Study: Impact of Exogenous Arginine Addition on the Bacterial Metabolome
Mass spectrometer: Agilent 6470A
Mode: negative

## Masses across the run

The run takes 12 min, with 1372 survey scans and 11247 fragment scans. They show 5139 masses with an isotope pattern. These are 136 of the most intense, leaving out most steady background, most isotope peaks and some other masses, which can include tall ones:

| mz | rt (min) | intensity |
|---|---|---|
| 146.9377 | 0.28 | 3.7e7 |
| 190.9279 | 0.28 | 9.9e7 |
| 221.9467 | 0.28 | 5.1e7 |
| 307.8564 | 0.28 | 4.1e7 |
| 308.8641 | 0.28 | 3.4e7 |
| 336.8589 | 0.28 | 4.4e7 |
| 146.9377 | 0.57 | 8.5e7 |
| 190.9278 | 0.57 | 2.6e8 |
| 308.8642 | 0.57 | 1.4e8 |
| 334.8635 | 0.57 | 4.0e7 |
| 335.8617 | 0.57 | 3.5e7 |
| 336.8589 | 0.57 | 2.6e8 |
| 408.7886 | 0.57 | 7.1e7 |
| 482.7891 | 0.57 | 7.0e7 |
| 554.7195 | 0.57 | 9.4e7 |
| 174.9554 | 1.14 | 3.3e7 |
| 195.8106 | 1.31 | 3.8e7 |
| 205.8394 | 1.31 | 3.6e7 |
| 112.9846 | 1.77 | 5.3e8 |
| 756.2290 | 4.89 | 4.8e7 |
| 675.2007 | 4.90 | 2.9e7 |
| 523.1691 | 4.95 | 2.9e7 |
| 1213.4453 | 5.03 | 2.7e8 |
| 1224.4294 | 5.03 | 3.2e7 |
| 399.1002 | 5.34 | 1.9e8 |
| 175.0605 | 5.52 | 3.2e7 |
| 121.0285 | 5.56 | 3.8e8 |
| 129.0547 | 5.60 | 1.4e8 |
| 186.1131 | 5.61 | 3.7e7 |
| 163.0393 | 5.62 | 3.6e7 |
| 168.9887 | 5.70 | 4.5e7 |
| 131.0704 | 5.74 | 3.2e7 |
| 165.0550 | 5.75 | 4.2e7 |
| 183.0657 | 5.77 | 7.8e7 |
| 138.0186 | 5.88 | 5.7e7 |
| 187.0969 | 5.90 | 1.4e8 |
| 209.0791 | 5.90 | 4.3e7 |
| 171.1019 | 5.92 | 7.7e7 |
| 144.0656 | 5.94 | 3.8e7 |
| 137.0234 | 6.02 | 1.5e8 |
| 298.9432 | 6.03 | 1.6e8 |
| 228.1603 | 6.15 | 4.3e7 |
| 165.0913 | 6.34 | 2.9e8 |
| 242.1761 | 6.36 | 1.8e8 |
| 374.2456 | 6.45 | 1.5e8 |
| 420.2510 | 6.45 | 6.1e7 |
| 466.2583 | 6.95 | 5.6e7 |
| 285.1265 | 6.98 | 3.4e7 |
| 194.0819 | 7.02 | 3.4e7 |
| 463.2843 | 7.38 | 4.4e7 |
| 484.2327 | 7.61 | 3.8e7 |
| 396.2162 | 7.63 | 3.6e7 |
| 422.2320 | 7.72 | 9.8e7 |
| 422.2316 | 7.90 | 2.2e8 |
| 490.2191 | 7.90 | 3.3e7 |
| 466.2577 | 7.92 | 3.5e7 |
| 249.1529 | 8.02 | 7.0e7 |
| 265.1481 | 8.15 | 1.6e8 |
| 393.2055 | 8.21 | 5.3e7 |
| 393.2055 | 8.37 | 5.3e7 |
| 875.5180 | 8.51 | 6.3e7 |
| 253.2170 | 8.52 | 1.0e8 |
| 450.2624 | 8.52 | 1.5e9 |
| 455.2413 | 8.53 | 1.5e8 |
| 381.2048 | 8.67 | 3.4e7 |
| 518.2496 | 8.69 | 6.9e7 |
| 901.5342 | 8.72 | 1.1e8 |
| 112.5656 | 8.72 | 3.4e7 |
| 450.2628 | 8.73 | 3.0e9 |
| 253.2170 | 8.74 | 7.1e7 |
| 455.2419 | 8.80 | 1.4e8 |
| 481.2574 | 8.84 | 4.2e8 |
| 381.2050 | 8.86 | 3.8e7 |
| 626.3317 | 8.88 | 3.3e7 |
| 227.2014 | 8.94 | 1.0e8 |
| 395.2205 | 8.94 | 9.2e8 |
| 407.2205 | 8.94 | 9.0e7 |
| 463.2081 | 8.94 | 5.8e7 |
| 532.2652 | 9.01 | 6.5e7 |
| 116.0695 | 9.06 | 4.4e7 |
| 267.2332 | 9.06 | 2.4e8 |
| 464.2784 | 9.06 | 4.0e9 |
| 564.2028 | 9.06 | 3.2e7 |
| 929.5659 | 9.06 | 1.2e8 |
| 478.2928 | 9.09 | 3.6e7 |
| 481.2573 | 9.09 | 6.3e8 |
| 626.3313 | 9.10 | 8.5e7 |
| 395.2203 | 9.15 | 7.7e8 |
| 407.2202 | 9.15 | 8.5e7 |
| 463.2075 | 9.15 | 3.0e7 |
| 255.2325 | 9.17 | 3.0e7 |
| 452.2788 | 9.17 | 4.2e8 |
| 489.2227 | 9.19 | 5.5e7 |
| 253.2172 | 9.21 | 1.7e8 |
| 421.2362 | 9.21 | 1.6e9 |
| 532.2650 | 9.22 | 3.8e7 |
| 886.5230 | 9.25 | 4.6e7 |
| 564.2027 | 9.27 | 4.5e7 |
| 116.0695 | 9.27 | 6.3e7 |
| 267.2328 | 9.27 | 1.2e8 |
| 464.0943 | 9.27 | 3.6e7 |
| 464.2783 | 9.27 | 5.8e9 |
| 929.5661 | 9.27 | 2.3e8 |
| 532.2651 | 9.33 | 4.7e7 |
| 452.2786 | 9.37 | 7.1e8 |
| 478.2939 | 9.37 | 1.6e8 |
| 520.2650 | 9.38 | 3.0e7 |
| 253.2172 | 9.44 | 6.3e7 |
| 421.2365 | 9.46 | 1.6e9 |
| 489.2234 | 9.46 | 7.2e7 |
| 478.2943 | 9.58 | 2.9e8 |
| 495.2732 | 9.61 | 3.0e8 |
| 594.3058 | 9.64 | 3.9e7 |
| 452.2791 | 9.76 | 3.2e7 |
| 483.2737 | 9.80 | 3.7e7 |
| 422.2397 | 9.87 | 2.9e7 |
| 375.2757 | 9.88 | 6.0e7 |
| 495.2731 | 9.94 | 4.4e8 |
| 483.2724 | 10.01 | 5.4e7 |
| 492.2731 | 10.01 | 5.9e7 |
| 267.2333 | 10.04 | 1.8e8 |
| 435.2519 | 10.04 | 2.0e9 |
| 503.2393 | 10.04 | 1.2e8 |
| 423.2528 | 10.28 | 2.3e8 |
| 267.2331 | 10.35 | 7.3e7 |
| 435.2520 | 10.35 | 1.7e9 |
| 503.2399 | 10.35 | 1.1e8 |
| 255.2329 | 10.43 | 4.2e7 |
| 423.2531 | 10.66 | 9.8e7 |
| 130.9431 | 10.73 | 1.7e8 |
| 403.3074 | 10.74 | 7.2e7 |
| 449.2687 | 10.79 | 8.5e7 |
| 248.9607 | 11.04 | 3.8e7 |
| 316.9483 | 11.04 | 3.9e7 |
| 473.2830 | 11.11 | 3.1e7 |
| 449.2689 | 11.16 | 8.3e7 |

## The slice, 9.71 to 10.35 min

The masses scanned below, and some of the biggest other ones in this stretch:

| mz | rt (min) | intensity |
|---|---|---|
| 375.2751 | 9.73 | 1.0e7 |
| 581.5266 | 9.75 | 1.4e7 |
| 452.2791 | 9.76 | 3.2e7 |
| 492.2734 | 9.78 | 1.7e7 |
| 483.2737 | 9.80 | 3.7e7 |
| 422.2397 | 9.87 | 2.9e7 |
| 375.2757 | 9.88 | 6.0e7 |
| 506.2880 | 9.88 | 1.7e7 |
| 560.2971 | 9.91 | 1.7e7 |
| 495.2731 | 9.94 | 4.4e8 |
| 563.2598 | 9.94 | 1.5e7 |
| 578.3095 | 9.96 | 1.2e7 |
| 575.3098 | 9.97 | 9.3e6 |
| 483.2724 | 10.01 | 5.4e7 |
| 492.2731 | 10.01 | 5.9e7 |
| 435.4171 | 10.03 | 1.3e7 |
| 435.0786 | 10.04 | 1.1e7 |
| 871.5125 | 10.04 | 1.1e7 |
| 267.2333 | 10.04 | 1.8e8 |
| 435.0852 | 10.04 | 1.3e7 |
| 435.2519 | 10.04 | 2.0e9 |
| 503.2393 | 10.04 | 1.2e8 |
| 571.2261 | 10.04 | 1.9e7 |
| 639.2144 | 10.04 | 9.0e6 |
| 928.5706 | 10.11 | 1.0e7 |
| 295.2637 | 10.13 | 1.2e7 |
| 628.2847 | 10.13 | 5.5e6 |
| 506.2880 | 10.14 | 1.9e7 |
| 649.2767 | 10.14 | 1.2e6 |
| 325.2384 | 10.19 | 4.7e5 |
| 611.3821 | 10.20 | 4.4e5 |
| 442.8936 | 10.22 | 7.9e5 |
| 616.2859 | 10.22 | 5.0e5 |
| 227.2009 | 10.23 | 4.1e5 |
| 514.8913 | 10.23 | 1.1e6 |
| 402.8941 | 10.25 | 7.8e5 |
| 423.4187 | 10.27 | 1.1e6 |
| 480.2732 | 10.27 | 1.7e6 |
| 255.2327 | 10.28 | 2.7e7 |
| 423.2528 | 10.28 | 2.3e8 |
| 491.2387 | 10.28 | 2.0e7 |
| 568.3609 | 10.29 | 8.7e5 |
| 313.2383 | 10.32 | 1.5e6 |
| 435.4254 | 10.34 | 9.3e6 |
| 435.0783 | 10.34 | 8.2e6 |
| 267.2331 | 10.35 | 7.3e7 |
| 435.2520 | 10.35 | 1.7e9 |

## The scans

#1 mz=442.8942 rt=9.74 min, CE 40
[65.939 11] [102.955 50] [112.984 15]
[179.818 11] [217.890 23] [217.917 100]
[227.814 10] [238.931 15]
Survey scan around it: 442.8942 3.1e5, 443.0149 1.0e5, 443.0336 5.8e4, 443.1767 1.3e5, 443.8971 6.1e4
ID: Likely inorganic or metal-containing ion. The spectrum may be mixed.

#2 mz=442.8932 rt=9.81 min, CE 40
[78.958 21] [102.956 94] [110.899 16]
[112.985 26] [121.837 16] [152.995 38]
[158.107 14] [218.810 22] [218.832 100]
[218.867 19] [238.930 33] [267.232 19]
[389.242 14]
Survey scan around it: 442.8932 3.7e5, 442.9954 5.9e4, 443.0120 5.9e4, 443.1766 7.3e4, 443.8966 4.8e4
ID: Likely inorganic or metal-containing ion.

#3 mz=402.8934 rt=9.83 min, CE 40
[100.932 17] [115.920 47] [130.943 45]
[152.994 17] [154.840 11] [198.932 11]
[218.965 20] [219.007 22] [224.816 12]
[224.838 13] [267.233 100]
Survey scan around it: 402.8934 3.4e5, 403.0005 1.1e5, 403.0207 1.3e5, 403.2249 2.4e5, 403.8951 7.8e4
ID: Likely inorganic or metal-containing ion. The spectrum may be mixed.

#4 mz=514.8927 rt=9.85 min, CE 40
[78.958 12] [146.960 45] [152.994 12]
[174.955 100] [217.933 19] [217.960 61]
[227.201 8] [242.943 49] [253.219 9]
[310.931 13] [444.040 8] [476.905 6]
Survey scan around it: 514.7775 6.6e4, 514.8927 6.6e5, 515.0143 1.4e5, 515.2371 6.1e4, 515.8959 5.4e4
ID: Likely inorganic or metal-containing ion.

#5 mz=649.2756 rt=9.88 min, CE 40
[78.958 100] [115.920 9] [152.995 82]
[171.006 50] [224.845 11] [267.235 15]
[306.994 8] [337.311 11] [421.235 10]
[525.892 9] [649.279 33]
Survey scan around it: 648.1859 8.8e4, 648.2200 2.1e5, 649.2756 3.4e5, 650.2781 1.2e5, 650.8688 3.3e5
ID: Tentative formulas, best first: C26H51O14P2- 0.66. If right, neutral C26H52O14P2, [M-H]-. Assuming C26H51O14P2-: assigned product ions: 421.235 C20H38O7P-, 337.311 C22H41O2-, 171.006 C3H8O6P-, 152.995 C3H6O5P-, 78.958 O3P-.

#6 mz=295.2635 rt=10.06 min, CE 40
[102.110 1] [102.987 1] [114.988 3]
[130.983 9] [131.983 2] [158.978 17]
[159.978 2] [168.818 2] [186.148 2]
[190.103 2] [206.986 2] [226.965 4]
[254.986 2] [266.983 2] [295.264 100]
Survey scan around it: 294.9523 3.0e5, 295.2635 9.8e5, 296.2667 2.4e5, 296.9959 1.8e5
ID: Ion formula probably C19H35O2-. Possibly formed in the source.

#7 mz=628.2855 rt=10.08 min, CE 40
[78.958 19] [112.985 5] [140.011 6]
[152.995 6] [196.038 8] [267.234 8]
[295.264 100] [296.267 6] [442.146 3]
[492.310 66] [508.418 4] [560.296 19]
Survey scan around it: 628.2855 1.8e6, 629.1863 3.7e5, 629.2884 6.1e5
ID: Composition C28H48NNaO11P-; not identified further. Another ion of the same compound would help confirm this.
Peaks:
  78.958 O3P-
  112.985 C2H2NaO4-
  295.264 C19H35O2-

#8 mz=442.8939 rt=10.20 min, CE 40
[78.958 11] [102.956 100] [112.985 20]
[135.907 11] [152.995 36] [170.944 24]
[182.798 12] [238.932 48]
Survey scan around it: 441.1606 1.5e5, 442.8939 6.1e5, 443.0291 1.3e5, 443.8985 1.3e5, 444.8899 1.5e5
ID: Likely inorganic or metal-containing ion.

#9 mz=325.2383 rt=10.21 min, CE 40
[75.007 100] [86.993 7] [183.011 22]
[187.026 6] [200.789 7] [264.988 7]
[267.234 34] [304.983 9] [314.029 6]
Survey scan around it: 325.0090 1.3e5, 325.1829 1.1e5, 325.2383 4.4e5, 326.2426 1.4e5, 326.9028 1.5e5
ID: Composition C19H33O4-; not identified further.
Peaks:
  75.007 C2H3O3-

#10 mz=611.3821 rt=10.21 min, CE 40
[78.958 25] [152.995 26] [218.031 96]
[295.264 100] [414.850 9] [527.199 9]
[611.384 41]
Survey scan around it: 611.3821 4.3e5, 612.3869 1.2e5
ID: Tentative formulas, best first: C27H56N4O9P- 0.20.

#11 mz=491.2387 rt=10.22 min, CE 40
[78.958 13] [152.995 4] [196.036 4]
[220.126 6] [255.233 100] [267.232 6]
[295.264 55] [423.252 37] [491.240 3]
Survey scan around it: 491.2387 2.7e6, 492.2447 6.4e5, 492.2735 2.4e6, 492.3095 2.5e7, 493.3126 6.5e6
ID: Tentatively CCCCCCCCCCCCCCCC(=O)OCC(O)COP(=O)(O)OC or a related isomer (C20H41O7P, [M-H+HCOONa]-). Another ion of the same compound would help confirm this.
Peaks:
  78.958 O3P-
  255.233 C16H31O2-
  267.232 C17H31O2-
  295.264 C19H35O2-
  491.240 precursor

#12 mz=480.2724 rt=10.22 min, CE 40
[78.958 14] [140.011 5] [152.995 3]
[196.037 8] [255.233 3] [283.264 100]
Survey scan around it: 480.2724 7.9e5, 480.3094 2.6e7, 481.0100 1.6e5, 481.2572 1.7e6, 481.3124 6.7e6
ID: Ion formula probably C22H43NO8P-. The spectrum may be mixed.

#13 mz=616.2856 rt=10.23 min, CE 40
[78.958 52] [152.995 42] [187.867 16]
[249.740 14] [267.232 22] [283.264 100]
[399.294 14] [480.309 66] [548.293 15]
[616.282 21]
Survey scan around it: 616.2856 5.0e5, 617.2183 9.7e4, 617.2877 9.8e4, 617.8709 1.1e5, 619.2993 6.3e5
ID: C27H48NNaO11P-; most likely C27H50NO11P as [M+Na-2H]-. No structure assigned. Another ion of the same compound would help confirm this.
Peaks:
  78.958 O3P-
  267.232 C17H31O2-
  283.264 C18H35O2-
  480.309 C23H47NO7P-
  616.282 precursor

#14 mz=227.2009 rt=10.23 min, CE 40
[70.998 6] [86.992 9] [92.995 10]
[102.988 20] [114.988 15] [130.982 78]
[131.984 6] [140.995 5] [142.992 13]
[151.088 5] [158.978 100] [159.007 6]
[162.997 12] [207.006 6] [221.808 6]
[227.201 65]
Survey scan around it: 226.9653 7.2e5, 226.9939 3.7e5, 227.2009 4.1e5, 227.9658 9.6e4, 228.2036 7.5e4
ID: Ion formula probably C14H27O2-. Possibly formed in the source. Some main peaks are unassigned, so the spectrum may be mixed. The spectrum may be mixed.

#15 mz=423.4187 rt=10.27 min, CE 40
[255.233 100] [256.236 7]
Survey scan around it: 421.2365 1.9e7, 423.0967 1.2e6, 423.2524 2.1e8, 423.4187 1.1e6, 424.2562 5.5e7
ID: Composition C28H55O2-; not identified further. A better scan would help confirm this. The spectrum may be mixed.

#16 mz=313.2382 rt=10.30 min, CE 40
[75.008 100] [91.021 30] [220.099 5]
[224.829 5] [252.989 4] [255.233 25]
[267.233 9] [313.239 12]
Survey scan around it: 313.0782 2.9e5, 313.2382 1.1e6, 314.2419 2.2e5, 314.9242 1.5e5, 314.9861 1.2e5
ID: Composition C18H33O4-; not identified further.
Peaks:
  75.008 C2H3O3-
  255.233 C16H31O2- (C2H2O2 lost)
  267.233 C17H31O2- (CH2O2 lost)
  313.239 precursor

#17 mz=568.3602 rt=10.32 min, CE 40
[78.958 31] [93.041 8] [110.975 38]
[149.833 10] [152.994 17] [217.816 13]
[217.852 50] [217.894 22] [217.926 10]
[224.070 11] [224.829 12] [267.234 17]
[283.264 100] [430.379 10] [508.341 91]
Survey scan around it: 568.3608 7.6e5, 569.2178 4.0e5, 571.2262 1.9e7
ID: Lipid: LPC 18:0 (C26H54NO7P, [M+HCOO]-).
Peaks:
  78.958 O3P-
  152.994 C3H6O5P-
  224.070 C14H10NO2-
  508.341 C25H51NO7P- (C2H4O2 lost)

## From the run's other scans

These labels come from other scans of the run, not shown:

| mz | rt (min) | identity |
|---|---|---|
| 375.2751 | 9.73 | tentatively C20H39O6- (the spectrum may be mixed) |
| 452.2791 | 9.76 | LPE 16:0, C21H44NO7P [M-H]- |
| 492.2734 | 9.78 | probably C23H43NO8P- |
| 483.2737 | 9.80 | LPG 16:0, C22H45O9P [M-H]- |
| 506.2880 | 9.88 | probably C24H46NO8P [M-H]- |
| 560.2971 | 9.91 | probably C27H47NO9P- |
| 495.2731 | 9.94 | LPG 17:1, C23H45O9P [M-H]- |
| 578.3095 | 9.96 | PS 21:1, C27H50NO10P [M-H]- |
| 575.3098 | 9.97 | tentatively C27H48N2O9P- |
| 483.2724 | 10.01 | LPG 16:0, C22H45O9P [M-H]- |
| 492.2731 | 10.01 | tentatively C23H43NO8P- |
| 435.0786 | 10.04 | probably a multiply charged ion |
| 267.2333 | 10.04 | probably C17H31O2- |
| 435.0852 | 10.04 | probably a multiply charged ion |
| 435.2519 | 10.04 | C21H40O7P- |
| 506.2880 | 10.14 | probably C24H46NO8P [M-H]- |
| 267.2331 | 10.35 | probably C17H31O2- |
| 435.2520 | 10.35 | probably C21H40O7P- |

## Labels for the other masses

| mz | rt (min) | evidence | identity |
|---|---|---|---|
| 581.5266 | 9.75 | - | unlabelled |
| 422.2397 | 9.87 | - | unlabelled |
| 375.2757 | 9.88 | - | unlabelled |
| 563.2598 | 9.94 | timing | probably [M-H+HCOONa]- of the molecule that gives 495.2731 (LPG 17:1) |
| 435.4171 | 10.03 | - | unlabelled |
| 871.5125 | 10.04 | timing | probably [2M-H]- of the molecule that gives 435.2519 (C21H41O7P) |
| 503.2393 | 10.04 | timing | probably [M-H+HCOONa]- of the molecule that gives 435.2519 (C21H41O7P) |
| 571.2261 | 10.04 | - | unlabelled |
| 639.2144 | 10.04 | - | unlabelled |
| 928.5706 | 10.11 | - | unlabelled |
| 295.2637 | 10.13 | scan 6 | tentatively C19H35O2- |
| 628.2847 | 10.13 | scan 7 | probably C28H48NNaO11P- |
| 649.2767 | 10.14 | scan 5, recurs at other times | unlabelled (perhaps background, or a peak's tail) |
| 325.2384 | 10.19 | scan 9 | C19H33O4- |
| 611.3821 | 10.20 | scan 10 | unlabelled |
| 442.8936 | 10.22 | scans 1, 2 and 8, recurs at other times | probably an inorganic or metal-containing ion (perhaps background, or a peak's tail) |
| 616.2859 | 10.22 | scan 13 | probably C27H50NO11P [M+Na-2H]- |
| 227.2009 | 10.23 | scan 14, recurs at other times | tentatively C14H27O2- (the spectrum may be mixed) (perhaps background, or a peak's tail) |
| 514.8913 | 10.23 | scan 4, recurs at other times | probably an inorganic or metal-containing ion (perhaps background, or a peak's tail) |
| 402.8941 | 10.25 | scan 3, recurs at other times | probably an inorganic or metal-containing ion (perhaps background, or a peak's tail) |
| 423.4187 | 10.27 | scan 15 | probably C28H55O2- (the spectrum may be mixed) |
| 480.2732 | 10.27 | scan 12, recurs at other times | tentatively C22H43NO8P- (the spectrum may be mixed) (perhaps background, or a peak's tail) |
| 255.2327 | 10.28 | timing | probably an in-source fragment of the molecule that gives 491.2387 (tentatively CCCCCCCCCCCCCCCC(=O)OCC(O)COP(=O)(O)OC or an isomer) |
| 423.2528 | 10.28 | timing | probably [M-H]- of the molecule that gives 491.2387 (tentatively CCCCCCCCCCCCCCCC(=O)OCC(O)COP(=O)(O)OC or an isomer) |
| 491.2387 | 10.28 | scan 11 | tentatively CCCCCCCCCCCCCCCC(=O)OCC(O)COP(=O)(O)OC or an isomer, C20H41O7P [M-H+HCOONa]- |
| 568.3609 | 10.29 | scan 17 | LPC 18:0, C26H54NO7P [M+HCOO]- |
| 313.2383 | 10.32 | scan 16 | C18H33O4- |
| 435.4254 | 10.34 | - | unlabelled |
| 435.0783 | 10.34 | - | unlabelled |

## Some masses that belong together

- At 9.94 min, 2 masses probably come from one molecule, LPG 17:1 (C23H45O9P): 495.2731 [M-H]- and 563.2598 [M-H+HCOONa]-.
- At 10.04 min, 3 masses probably come from one molecule, C21H41O7P: 435.2519 [M-H]-, 503.2393 [M-H+HCOONa]- and 871.5125 [2M-H]-.
- At 10.28 min, 3 masses probably come from one molecule, tentatively CCCCCCCCCCCCCCCC(=O)OCC(O)COP(=O)(O)OC or an isomer (C20H41O7P): 491.2387 [M-H+HCOONa]-, 423.2528 [M-H]- and 255.2327 fragment.